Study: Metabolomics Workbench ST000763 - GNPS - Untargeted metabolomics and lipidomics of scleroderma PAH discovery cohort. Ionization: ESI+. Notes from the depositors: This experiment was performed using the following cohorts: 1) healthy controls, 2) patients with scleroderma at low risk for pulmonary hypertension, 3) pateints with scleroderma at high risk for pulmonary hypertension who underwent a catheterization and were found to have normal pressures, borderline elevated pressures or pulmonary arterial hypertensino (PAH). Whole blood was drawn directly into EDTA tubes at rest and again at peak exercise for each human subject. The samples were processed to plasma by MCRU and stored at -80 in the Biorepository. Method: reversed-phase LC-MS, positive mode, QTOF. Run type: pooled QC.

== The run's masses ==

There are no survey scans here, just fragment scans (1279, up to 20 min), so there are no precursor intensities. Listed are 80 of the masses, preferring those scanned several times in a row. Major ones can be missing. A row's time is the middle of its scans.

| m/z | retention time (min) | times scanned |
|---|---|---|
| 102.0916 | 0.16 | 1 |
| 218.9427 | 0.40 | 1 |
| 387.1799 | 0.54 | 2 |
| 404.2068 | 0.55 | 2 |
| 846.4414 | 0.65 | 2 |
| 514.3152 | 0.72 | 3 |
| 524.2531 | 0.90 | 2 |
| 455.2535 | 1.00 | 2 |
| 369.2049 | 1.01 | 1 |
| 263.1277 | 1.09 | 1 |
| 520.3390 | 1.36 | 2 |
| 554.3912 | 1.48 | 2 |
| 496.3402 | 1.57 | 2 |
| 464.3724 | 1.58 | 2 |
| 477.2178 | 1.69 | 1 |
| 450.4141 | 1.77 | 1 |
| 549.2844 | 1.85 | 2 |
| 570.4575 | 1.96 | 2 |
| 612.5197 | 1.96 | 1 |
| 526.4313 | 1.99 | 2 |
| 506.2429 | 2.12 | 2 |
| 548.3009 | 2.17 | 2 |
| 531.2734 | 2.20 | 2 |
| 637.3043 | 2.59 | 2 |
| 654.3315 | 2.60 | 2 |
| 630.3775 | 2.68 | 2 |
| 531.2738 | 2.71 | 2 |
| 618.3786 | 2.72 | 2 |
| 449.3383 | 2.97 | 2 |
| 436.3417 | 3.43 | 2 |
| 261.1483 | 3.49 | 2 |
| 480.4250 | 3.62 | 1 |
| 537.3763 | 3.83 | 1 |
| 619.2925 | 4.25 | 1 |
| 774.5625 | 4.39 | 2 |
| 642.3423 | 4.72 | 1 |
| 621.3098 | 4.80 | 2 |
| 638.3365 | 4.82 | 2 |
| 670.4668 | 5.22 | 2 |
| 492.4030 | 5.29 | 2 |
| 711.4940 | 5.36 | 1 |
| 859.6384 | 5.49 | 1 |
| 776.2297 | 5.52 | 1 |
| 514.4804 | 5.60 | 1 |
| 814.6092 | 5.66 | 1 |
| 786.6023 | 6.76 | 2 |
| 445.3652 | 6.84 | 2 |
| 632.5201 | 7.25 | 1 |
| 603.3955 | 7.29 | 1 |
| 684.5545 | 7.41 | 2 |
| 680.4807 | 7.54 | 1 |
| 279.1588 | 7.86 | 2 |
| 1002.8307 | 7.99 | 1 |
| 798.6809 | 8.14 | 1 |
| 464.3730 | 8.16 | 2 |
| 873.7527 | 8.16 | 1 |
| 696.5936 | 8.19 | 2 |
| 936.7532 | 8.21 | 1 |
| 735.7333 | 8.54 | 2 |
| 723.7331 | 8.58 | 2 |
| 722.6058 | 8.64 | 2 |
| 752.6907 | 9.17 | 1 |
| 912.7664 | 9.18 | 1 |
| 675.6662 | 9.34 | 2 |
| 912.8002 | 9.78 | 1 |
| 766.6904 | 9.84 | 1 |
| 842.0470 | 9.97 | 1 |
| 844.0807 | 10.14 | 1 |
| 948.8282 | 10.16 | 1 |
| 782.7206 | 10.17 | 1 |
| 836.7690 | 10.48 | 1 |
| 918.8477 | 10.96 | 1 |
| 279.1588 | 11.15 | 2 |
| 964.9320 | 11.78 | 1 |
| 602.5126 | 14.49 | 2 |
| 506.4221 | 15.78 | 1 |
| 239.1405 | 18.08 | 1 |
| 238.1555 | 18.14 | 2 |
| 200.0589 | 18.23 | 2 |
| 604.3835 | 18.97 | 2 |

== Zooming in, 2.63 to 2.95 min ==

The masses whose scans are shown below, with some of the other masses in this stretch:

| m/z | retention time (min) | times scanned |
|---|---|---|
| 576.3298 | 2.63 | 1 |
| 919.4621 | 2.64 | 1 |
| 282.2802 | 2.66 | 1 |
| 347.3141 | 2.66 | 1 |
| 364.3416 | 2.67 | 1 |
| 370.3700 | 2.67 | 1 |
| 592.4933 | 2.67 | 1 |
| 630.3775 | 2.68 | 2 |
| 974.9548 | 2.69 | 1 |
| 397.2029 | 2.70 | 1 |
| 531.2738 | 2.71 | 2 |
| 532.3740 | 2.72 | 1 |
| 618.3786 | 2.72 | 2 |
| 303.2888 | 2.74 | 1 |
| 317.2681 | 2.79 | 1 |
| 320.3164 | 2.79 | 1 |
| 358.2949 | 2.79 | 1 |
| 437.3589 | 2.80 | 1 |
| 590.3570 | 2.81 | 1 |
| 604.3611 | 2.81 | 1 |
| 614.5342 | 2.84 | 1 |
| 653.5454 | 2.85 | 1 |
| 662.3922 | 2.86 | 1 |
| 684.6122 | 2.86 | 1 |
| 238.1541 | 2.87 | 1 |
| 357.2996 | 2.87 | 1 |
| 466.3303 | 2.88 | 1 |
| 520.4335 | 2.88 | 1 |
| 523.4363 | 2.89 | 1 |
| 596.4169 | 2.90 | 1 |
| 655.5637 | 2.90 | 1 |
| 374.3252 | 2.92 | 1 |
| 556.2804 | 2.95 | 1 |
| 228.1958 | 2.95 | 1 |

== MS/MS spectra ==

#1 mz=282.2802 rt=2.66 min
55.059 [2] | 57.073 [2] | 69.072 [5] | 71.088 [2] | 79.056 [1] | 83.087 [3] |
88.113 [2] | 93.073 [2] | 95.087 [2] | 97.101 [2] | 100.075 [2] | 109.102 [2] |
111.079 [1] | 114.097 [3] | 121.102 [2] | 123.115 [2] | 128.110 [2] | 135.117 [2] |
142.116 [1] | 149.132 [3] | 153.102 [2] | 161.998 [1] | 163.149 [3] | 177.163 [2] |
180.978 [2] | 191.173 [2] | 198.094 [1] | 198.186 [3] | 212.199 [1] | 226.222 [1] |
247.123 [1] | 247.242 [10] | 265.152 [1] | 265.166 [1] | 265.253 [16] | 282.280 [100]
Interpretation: The ion is C18H36NO+. Estimated probability 0.94.
Fragment ions: 282.280: C18H36NO+ (precursor); 265.253: C18H33O+ loss of NH3; 247.242: C18H31+ loss of H2O + NH3; 198.186: C12H24NO+ loss of C6H12; 149.132: C11H17+; 135.117: C10H15+; 121.102: C9H13+; 109.102: C8H13+ loss of C10H23NO; 97.101: C7H13+ loss of C11H23NO; 88.113: C5H14N+ loss of C13H22O

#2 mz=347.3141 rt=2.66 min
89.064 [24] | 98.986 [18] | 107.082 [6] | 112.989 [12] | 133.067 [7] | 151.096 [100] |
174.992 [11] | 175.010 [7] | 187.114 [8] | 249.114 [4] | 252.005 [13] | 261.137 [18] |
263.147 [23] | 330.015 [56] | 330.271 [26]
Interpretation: The ion is C20H43O4+. This scan alone may not settle the call.

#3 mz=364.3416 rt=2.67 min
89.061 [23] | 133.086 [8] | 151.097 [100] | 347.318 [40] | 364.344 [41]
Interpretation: [M+NH4]+ of C20H42O4; probably 2-[2-(2-tetradecoxyethoxy)ethoxy]ethanol, CCCCCCCCCCCCCCOCCOCCOCCO or a near isomer. Estimated probability 0.72. Likely class: Organooxygen compounds.
Fragment ions: 364.344: C20H46NO4+ (precursor); 347.318: C20H43O4+ loss of NH3; 151.097: C6H15O4+

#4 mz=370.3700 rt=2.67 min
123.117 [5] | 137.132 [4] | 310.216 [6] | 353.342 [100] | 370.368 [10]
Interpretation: C23H48NO2+; most likely C23H44O2 as [M+NH4]+. No structure assigned. Estimated probability 0.74.
Fragment ions: 370.368: C23H48NO2+ (precursor); 353.342: C23H45O2+ loss of NH3; 123.117: C9H15+

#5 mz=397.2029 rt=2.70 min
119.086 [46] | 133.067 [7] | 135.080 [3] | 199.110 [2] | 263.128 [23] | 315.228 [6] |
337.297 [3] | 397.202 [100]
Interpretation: The ion is C24H29O5+. This scan alone may not settle the call. Estimated probability 0.91.
Fragment ions: 397.202: C24H29O5+ (precursor); 263.128: C15H19O4+ loss of C9H10O; 135.080: C9H11O+; 119.086: C9H11+
Candidates for C24H30O6 [M+H-H2O]+, with the chance of each: Dimethyldibenzylidene sorbitol, Cc1ccc(C2OC3COC(c4ccc(C)c(C)c4)OC3C(C(O)CO)O2)cc1C (17%); Cc1ccc(C)c(C2OC3COC(c4cc(C)ccc4C)OC3C(C(O)CO)O2)c1 (6%); not listed (77%)

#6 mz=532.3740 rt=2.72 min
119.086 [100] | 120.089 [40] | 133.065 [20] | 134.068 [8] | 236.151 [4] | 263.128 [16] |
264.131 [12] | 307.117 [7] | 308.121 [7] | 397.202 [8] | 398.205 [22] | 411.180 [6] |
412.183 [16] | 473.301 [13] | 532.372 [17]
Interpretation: Tentative composition C26H56NNaO6P+. This scan alone may not settle the call. Estimated probability 0.67.
Fragment ions: 532.372: C26H56NNaO6P+ (precursor); 473.301: C23H47NaO6P+ loss of C3H9N; 133.065: C9H9O+; 119.086: C9H11+

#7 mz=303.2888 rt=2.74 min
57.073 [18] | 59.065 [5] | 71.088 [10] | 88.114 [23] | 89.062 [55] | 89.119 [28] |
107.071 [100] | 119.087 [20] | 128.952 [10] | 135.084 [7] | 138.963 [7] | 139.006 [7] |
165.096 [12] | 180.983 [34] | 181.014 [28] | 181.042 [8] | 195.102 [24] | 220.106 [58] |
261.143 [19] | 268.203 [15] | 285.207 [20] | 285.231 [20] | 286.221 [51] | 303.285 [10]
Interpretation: Tentative composition C18H39O3+. This ion alone may not settle the call. Some main peaks are unassigned, so the spectrum may be mixed.

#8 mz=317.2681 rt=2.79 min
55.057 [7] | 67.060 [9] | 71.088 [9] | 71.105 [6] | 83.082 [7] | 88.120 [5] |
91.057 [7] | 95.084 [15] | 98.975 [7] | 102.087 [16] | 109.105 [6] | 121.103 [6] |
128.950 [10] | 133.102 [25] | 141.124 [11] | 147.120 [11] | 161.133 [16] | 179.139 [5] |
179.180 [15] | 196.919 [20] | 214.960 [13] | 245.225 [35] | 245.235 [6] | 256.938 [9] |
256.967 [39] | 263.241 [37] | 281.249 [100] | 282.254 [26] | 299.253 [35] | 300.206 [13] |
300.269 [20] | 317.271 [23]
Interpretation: The ion is C18H37O4+. This scan alone may not settle the call.

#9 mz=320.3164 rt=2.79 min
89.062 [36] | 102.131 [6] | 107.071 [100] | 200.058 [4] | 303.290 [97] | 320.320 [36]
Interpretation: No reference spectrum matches. Formula: undetermined. Mass differences fit NH3 to 303.290. Fragments with one fitting formula: 107.071 C4H11O3+.

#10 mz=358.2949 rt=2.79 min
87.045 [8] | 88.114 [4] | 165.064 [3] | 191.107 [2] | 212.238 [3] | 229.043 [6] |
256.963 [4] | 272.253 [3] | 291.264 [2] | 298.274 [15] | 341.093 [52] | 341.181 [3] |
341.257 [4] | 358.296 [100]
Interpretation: Tentative composition C20H40NO4+.

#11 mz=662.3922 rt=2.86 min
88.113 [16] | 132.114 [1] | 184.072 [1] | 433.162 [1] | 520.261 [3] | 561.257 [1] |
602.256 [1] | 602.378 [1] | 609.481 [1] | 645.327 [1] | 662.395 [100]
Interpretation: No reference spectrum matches. Formula: undetermined. Fragments with one fitting formula: 132.114 C5H14N3O+, 88.113 C5H14N+.

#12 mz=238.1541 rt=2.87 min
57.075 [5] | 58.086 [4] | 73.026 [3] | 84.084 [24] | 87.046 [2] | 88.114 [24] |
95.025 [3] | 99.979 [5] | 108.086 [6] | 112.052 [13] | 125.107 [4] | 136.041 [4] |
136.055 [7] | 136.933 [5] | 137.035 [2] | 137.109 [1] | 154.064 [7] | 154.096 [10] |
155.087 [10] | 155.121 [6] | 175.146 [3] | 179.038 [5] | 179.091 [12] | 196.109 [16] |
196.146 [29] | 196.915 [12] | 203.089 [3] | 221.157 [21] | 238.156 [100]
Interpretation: Tentative composition C12H20N3O2+. This scan alone may not settle the call.

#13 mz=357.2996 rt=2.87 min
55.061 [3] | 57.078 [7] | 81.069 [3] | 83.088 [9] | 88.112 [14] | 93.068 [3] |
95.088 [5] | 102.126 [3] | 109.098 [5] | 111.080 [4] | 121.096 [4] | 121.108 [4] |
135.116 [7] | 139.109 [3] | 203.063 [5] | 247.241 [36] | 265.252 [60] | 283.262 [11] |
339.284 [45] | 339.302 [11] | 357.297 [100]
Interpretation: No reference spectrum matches. Formula: undetermined. Fragments with one fitting formula: 88.112 C5H14N+, 81.069 C6H9+.

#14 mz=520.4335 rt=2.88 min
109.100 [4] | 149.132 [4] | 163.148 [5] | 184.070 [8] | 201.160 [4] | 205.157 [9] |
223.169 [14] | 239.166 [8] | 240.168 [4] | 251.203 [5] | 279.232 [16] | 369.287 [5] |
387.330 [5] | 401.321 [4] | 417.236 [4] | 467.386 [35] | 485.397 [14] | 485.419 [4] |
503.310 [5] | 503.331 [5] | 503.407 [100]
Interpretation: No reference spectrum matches. Formula: undetermined. Mass differences fit NH3 to 503.407, H2O + NH3 to 485.397. Fragments with one fitting formula: 163.148 C12H19+.

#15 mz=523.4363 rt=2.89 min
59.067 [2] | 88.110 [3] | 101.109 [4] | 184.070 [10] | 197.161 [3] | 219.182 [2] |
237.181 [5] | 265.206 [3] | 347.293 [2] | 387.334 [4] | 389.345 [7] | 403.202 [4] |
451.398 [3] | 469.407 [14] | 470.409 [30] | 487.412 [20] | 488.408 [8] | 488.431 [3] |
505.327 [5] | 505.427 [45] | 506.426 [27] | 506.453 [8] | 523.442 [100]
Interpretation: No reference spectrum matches. Formula: undetermined. Mass differences fit H2O to 505.427, 3 H2O to 469.407. Fragments with one fitting formula: 101.109 C5H13N2+.

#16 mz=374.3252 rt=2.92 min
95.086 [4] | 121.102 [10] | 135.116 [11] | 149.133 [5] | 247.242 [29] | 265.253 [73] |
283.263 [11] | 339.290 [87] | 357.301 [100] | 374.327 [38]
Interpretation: Lipid MG 18:1 (C21H40O4, [M+NH4]+); chains and positions are not fixed. Estimated probability 0.91.
Fragment ions: 374.327: C21H44NO4+ (precursor); 357.301: C21H41O4+ loss of NH3; 339.290: C21H39O3+ loss of H2O + NH3; 283.263: C18H35O2+ loss of C3H9NO2; 265.253: C18H33O+; 247.242: C18H31+; 149.133: C11H17+; 135.116: C10H15+; 121.102: C9H13+; 95.086: C7H11+

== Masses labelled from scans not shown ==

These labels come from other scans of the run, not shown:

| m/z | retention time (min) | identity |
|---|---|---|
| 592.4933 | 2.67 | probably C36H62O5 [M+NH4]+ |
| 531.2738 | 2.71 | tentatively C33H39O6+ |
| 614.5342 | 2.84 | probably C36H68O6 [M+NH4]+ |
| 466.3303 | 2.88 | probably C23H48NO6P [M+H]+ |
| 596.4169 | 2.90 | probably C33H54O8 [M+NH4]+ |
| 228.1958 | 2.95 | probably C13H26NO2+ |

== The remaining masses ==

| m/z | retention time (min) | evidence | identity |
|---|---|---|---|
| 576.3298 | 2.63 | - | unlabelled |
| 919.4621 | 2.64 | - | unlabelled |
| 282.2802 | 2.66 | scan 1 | C18H36NO+ |
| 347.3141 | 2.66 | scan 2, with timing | probably [M+H]+ of the molecule that gives 364.3416 (likely 2-[2-(2-tetradecoxyethoxy)ethoxy]ethanol or an isomer), usually a lab contaminant |
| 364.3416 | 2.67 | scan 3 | likely 2-[2-(2-tetradecoxyethoxy)ethoxy]ethanol or an isomer, C20H42O4 [M+NH4]+, usually a lab contaminant |
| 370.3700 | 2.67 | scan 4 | probably C23H44O2 [M+NH4]+ |
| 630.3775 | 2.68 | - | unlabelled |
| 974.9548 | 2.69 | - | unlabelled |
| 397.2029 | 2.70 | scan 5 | probably C24H29O5+ |
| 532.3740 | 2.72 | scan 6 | tentatively C26H56NNaO6P+ |
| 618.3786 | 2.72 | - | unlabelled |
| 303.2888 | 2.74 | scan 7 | tentatively C18H39O3+ (the spectrum may be mixed) |
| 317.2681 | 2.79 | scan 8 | probably C18H37O4+ |
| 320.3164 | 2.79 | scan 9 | unlabelled |
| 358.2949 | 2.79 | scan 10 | tentatively C20H40NO4+ |
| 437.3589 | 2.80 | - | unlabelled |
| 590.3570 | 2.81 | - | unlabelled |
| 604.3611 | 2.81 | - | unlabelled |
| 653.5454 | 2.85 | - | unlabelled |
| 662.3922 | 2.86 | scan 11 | unlabelled |
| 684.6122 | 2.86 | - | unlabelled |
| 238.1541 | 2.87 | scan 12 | tentatively C12H20N3O2+ |
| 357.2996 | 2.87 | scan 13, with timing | probably [M+H]+ of the molecule that gives 374.3252 (MG 18:1) |
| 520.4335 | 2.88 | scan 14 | unlabelled |
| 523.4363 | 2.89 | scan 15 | unlabelled |
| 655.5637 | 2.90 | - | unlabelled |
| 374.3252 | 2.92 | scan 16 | MG 18:1, C21H40O4 [M+NH4]+ |
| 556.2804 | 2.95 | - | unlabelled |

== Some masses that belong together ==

- At 2.67 min, 2 masses probably come from one molecule, likely 2-[2-(2-tetradecoxyethoxy)ethoxy]ethanol or an isomer (C20H42O4), usually a lab contaminant: 364.3416 [M+NH4]+ and 347.3141 [M+H]+.
- At 2.92 min, 2 masses probably come from one molecule, MG 18:1 (C21H40O4): 374.3252 [M+NH4]+ and 357.2996 [M+H]+.